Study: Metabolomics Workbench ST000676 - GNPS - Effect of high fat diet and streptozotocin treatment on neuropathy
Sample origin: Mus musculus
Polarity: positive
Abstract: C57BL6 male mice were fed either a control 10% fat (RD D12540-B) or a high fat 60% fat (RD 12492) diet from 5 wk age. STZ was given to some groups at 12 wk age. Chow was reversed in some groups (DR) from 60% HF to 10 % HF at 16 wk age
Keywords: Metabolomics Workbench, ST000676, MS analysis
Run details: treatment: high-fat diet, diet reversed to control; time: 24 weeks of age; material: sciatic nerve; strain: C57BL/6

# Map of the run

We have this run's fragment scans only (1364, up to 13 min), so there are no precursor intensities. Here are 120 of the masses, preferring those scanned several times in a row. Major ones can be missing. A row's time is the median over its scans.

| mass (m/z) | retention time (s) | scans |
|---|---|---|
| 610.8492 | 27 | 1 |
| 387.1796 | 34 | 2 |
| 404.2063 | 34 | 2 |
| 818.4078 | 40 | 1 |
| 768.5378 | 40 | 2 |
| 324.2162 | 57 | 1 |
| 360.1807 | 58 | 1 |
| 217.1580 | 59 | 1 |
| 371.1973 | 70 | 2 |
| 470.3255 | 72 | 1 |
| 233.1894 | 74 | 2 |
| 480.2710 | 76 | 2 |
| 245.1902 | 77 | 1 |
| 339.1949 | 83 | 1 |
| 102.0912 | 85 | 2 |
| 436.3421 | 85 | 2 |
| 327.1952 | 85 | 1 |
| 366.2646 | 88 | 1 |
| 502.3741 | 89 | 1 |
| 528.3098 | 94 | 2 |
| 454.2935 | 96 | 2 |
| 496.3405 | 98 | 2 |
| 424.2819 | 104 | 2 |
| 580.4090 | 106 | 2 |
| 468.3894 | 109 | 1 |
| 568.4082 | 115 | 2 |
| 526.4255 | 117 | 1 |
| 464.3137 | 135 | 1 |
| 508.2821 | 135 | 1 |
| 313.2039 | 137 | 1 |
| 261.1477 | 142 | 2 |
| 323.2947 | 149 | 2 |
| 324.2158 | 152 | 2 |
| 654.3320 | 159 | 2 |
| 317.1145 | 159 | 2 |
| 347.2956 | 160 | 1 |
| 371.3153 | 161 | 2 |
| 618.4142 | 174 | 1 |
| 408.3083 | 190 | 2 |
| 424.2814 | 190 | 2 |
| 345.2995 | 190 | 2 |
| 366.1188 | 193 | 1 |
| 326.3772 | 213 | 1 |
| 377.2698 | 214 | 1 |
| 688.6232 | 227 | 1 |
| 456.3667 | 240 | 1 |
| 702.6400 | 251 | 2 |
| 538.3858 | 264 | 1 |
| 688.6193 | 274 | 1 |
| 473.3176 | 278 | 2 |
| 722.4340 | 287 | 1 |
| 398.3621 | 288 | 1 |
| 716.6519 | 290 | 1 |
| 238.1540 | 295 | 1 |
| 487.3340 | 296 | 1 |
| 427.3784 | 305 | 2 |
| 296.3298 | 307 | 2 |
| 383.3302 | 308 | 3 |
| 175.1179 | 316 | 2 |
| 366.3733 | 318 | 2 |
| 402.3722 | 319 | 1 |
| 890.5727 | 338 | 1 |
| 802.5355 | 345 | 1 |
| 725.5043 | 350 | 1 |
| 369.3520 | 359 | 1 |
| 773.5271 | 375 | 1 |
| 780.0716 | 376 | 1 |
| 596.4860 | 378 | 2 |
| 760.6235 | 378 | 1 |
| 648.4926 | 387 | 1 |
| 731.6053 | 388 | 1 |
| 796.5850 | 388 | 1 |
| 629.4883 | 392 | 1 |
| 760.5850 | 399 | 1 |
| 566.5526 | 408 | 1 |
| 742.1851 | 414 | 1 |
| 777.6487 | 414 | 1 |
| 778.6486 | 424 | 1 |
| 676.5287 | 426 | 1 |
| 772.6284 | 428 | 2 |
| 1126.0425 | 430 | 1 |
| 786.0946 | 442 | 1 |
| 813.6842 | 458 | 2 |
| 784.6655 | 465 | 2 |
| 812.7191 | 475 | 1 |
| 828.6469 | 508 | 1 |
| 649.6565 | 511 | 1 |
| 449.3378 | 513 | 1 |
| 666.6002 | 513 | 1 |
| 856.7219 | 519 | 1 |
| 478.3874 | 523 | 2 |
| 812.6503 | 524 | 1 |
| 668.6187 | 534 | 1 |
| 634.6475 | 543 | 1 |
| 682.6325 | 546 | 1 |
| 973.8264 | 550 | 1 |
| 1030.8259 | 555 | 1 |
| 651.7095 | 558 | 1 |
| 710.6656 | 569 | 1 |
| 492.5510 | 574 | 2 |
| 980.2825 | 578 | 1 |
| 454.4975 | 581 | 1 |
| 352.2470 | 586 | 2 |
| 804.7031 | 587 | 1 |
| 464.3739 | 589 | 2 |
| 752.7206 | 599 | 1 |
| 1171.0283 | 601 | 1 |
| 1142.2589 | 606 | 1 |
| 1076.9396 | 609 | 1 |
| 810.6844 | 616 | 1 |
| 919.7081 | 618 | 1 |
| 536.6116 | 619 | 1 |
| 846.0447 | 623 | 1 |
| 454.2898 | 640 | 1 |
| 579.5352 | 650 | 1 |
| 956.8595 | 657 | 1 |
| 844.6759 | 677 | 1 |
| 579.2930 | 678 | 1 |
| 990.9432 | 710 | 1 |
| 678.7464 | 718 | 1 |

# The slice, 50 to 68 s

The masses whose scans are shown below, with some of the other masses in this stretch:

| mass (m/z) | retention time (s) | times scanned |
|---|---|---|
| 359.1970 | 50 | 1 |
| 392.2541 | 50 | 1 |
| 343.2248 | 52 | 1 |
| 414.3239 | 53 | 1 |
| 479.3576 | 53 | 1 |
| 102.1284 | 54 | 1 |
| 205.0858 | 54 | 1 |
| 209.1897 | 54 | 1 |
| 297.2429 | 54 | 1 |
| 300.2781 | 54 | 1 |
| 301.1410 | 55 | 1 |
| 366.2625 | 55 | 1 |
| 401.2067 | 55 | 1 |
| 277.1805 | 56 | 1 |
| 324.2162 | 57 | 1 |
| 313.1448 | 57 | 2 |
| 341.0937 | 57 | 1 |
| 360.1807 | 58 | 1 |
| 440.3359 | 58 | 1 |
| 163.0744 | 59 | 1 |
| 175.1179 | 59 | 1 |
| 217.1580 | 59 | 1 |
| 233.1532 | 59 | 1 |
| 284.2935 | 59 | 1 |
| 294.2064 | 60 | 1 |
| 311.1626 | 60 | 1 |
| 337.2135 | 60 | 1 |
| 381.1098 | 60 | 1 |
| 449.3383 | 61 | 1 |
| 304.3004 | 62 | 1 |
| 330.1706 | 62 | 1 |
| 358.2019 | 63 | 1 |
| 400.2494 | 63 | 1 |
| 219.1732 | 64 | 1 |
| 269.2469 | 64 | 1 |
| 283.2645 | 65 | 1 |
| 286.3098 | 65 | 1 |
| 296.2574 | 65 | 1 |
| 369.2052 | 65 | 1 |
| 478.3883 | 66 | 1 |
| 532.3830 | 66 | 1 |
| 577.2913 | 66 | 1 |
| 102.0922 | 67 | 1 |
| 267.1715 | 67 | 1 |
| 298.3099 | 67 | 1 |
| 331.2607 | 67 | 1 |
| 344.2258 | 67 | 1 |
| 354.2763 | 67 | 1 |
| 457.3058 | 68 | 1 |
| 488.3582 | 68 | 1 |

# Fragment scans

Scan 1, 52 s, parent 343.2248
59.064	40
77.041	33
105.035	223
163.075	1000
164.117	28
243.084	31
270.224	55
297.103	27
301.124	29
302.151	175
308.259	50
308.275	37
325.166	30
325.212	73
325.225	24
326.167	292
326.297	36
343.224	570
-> Tentatively Grindelic acid, CC1=CCC2C(C)(C)CCCC2(C)C12CCC(C)(CC(=O)O)O2 (C20H32O3, [M+Na]+). A better scan would help confirm this. Confidence 0.65.
Peaks: 163.075 C10H11O2+ loss of C10H21NaO | 325.212 C20H30NaO2+ loss of H2O | 343.224 precursor
Ranked candidates for C20H32O3 [M+Na]+: Grindelic acid, CC1=CCC2C(C)(C)CCCC2(C)C12CCC(C)(CC(=O)O)O2, p=0.65 | something else, p=0.35

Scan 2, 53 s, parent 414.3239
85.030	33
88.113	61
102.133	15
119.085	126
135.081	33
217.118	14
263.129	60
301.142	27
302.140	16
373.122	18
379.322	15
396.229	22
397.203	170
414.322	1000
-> Fragments with one fitting formula: 135.081 C9H11O+, 119.085 C9H11+, 88.113 C5H14N+.

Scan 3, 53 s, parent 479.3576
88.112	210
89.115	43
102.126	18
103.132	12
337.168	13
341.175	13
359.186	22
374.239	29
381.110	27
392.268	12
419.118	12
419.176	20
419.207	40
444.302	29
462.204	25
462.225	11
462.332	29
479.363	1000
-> Mass differences fit NH3 to 462.332. Fragments with one fitting formula: 88.112 C5H14N+. Tentative formulas, best first: C26H47N4O4+ 0.18.

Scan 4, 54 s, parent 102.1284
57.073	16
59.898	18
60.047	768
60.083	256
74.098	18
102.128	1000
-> Tentative composition C6H16N+.

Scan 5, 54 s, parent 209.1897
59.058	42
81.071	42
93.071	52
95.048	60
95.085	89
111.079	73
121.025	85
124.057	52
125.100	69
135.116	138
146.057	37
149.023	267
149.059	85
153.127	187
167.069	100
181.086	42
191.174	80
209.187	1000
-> Mass differences fit C4H8 to 153.127. Fragments with one fitting formula: 135.116 C10H15+, 95.085 C7H11+.

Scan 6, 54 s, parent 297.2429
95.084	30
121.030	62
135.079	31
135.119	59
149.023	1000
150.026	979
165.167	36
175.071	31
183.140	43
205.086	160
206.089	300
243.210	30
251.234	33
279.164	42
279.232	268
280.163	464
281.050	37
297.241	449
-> Tentative composition C18H33O3+. This ion alone may not settle the call.

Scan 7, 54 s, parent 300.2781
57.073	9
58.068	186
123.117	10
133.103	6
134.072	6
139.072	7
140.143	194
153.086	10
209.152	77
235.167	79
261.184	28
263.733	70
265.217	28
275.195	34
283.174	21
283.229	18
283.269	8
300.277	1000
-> Not annotated.

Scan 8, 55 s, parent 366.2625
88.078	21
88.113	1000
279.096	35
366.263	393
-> Tentative composition C21H36NO4+. Confidence 0.85.
Peaks: 88.113 C5H14N+ | 366.263 precursor

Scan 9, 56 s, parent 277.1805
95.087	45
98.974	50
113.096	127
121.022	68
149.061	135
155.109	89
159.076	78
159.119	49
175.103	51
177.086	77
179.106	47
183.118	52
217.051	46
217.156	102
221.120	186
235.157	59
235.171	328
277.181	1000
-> Tentative composition C17H25O3+. A better scan would help confirm this.

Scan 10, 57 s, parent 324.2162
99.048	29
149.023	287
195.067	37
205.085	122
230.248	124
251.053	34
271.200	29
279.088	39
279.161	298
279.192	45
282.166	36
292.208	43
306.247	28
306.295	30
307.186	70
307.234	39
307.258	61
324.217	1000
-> Tentative composition C18H30NO4+. A better scan would help confirm this.

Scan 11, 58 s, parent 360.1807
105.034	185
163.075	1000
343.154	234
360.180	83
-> Tentatively Di(propylene glycol) dibenzoate, CC(COCC(C)OC(=O)c1ccccc1)OC(=O)c1ccccc1 or a related isomer (C20H22O5, [M+NH4]+). Confidence 0.58.
Peaks: 105.034 C7H5O+ | 163.075 C10H11O2+ loss of C10H15NO3 | 343.154 C20H23O5+ loss of NH3 | 360.180 precursor
Ranked candidates for C20H22O5 [M+NH4]+: Di(propylene glycol) dibenzoate, CC(COCC(C)OC(=O)c1ccccc1)OC(=O)c1ccccc1, p=0.40 | 3-(3-benzoyloxypropoxy)propyl benzoate, O=C(OCCCOCCCOC(=O)c1ccccc1)c1ccccc1, p=0.08 | 2-(2-benzoyloxypropoxy)propyl benzoate, CC(COC(=O)c1ccccc1)OCC(C)OC(=O)c1ccccc1, p=0.04 | 2-(1-benzoyloxypropan-2-yloxy)propyl benzoate, CC(COC(=O)c1ccccc1)OC(C)COC(=O)c1ccccc1, p=0.03 | something else, p=0.45

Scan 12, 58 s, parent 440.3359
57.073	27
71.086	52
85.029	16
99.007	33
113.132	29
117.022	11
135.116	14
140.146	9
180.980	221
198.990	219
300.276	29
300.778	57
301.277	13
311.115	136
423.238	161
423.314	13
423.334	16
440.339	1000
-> Fragments with one fitting formula: 135.116 C10H15+, 113.132 C8H17+, 99.007 C4H3O3+.

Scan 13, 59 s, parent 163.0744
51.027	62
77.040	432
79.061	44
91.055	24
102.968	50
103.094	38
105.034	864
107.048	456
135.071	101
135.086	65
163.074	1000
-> Tentative composition C10H11O2+. A better scan would help confirm this. Confidence 0.90.
Peaks: 105.034 C7H5O+ loss of C3H6O | 107.048 C7H7O+ loss of C3H4O | 163.074 precursor

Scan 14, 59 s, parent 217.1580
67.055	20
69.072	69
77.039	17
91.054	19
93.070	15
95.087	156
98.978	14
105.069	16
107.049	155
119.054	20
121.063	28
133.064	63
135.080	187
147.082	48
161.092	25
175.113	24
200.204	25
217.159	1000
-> Tentative composition C15H21O+. This ion alone may not settle the call. Confidence 0.69.
Peaks: 77.039 C6H5+ loss of C9H16O | 91.054 C7H7+ loss of C8H14O | 93.070 C7H9+ loss of C8H12O | 105.069 C8H9+ loss of C7H12O | 107.049 C7H7O+ loss of C8H14 | 121.063 C8H9O+ loss of C7H12 | 133.064 C9H9O+ loss of C6H12 | 135.080 C9H11O+ loss of C6H10 | 217.159 precursor

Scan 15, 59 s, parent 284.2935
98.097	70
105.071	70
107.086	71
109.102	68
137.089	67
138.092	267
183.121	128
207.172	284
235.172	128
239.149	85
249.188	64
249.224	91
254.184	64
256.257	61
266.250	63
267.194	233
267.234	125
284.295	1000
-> Tentative composition C18H38NO+. A better scan would help confirm this.

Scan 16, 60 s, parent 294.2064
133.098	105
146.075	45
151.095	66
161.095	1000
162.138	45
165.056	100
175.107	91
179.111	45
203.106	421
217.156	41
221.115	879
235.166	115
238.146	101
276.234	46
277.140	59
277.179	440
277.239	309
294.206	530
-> Tentative composition C17H28NO3+. This ion alone may not settle the call. Confidence 0.83.
Peaks: 161.095 C11H13O+ loss of C6H15NO2 | 221.115 C13H17O3+ loss of C4H11N | 277.179 C17H25O3+ loss of NH3 | 294.206 precursor

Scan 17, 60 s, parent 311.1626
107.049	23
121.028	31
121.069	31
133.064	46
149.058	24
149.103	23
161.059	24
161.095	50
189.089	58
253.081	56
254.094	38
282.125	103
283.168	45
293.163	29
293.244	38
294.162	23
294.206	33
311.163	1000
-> Ion formula C20H23O3+; adduct and structure open.

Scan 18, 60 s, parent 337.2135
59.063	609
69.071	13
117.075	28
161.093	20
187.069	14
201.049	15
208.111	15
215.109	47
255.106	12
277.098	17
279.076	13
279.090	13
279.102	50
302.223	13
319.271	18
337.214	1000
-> Tentative composition C18H34KO3+. This ion alone may not settle the call.

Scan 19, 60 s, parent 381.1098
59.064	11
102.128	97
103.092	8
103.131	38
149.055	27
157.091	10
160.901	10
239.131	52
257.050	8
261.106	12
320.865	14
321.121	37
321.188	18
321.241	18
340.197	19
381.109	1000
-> Appears at about the same time as scan 11, and together they fit one molecule, C20H22O5, as [M+NH4]+ there and [M+K]+ here. So this ion is probably C20H22KO5+.

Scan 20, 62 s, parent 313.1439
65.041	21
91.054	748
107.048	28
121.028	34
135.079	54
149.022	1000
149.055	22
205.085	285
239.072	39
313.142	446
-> Likely Benzyl butyl phthalate, CCCCOC(=O)c1ccccc1C(=O)OCc1ccccc1 or a close isomer (C19H20O4, [M+H]+). Confidence 0.72.
Peaks: 91.054 C7H7+ | 149.022 C8H5O3+ loss of C11H16O | 205.085 C12H13O3+ loss of C7H8O | 313.142 precursor

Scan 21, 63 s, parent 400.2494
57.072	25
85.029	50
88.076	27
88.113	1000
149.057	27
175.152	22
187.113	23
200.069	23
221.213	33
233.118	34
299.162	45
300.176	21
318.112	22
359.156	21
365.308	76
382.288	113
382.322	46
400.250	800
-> Fragments with one fitting formula: 88.113 C5H14N+. Tentative formulas, best first: C24H34NO4+ 0.29.

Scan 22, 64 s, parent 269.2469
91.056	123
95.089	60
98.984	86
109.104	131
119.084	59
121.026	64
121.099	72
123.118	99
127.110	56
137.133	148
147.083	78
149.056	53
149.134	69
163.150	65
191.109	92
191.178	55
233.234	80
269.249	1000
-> Tentative composition C17H33O2+.

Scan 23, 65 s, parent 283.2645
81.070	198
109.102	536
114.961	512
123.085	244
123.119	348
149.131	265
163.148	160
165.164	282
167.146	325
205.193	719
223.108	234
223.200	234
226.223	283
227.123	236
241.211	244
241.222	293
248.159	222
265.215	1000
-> Fragments with one fitting formula: 165.164 C12H21+, 109.102 C8H13+, 81.070 C6H9+.

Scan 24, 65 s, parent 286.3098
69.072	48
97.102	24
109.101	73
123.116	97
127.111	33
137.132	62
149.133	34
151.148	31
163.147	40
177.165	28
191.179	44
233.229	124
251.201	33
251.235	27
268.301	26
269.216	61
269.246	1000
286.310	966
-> Tentative composition C18H40NO+. The call may need more than this one scan. Some main peaks are unassigned, so the spectrum may be mixed.

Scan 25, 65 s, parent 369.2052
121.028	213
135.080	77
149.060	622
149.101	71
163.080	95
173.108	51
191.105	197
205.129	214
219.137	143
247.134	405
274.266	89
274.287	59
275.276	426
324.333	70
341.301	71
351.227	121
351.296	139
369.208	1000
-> Ion formula C23H29O4+; adduct and structure open. A better scan would help confirm this.

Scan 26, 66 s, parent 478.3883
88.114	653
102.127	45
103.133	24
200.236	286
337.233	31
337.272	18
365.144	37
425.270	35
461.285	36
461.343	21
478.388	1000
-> Tentative composition C29H52NO4+.

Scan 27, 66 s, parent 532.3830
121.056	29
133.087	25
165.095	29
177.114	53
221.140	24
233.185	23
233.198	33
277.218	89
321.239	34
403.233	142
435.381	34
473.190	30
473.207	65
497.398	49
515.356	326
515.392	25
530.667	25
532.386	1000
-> Tentatively CC(C)(C)CC(C)(C)c1ccc(OCCOCCOCCOCCOCCOCCOCCO)cc1 (C28H50O8, [M+NH4]+). A better scan would help confirm this. Confidence 0.60.
Peaks: 403.233 C20H35O8+ loss of C8H19N | 515.356 C28H51O8+ loss of NH3 | 532.386 precursor
Ranked candidates for C28H50O8 [M+NH4]+: CC(C)(C)CC(C)(C)c1ccc(OCCOCCOCCOCCOCCOCCOCCO)cc1, p=0.60 | CCCCCC(C)(C)c1ccc(OCCOCCOCCOCCOCCOCCOCCO)cc1, p=0.04 | CCCCCCCCc1ccc(OCCOCCOCCOCCOCCOCCOCCO)cc1, p=0.03 | something else, p=0.33

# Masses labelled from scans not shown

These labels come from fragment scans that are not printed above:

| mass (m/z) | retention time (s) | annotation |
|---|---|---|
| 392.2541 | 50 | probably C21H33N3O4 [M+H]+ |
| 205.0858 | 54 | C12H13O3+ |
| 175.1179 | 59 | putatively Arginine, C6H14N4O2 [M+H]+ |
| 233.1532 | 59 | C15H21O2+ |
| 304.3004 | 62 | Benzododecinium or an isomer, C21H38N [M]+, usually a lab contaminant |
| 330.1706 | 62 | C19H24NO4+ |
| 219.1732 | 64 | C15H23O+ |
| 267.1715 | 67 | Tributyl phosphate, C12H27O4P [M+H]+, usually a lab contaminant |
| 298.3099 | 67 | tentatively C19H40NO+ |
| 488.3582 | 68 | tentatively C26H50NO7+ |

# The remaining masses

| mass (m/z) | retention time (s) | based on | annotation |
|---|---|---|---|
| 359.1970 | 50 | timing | probably [M+K]+ of the molecule that gives 343.2248 (tentatively Grindelic acid) |
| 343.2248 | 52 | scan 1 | tentatively Grindelic acid, C20H32O3 [M+Na]+ |
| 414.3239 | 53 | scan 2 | not assigned |
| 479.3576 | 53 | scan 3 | not assigned |
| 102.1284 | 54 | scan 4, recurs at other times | tentatively C6H16N+ (perhaps background, or a peak's tail) |
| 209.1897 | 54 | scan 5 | not assigned |
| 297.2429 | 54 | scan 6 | tentatively C18H33O3+ |
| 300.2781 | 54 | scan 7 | not assigned |
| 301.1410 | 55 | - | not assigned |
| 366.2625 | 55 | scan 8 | tentatively C21H36NO4+ |
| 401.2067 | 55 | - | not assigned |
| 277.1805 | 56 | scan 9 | tentatively C17H25O3+ |
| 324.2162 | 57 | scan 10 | tentatively C18H30NO4+ |
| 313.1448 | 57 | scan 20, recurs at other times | likely Benzyl butyl phthalate or an isomer, C19H20O4 [M+H]+, usually a lab contaminant (perhaps background, or a peak's tail) |
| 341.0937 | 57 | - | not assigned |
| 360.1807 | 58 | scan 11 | tentatively Di(propylene glycol) dibenzoate or an isomer, C20H22O5 [M+NH4]+, usually a lab contaminant |
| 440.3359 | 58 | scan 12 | not assigned |
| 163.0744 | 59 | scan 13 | tentatively C10H11O2+ |
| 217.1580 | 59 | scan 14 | tentatively C15H21O+ |
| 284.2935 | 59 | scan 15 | tentatively C18H38NO+ |
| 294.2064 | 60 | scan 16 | tentatively C17H28NO3+ |
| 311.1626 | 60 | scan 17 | probably C20H23O3+ |
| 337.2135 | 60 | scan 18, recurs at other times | tentatively C18H34KO3+ (perhaps background, or a peak's tail) |
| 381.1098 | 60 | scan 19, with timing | probably [M+K]+ of the molecule that gives 360.1807 (tentatively Di(propylene glycol) dibenzoate or an isomer), usually a lab contaminant |
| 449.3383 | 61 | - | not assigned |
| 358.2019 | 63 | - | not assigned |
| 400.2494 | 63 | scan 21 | not assigned |
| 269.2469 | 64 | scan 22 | tentatively C17H33O2+ |
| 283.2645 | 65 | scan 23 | not assigned |
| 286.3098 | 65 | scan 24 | tentatively C18H40NO+ (the spectrum may be mixed) |
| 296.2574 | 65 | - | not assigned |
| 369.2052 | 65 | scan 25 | probably C23H29O4+ |
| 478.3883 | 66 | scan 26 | tentatively C29H52NO4+ |
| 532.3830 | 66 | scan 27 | tentatively CC(C)(C)CC(C)(C)c1ccc(OCCOCCOCCOCCOCCOCCOCCO)cc1, C28H50O8 [M+NH4]+, usually a lab contaminant |
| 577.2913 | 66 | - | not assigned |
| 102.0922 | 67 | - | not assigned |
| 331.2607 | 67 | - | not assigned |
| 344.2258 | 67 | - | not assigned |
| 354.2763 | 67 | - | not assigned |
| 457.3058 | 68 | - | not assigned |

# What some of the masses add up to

- At 52 s, 2 masses probably come from one molecule, tentatively Grindelic acid (C20H32O3): 343.2248 [M+Na]+ and 359.1970 [M+K]+.
- At 58 s, 2 masses probably come from one molecule, tentatively Di(propylene glycol) dibenzoate or an isomer (C20H22O5), usually a lab contaminant: 360.1807 [M+NH4]+ and 381.1098 [M+K]+.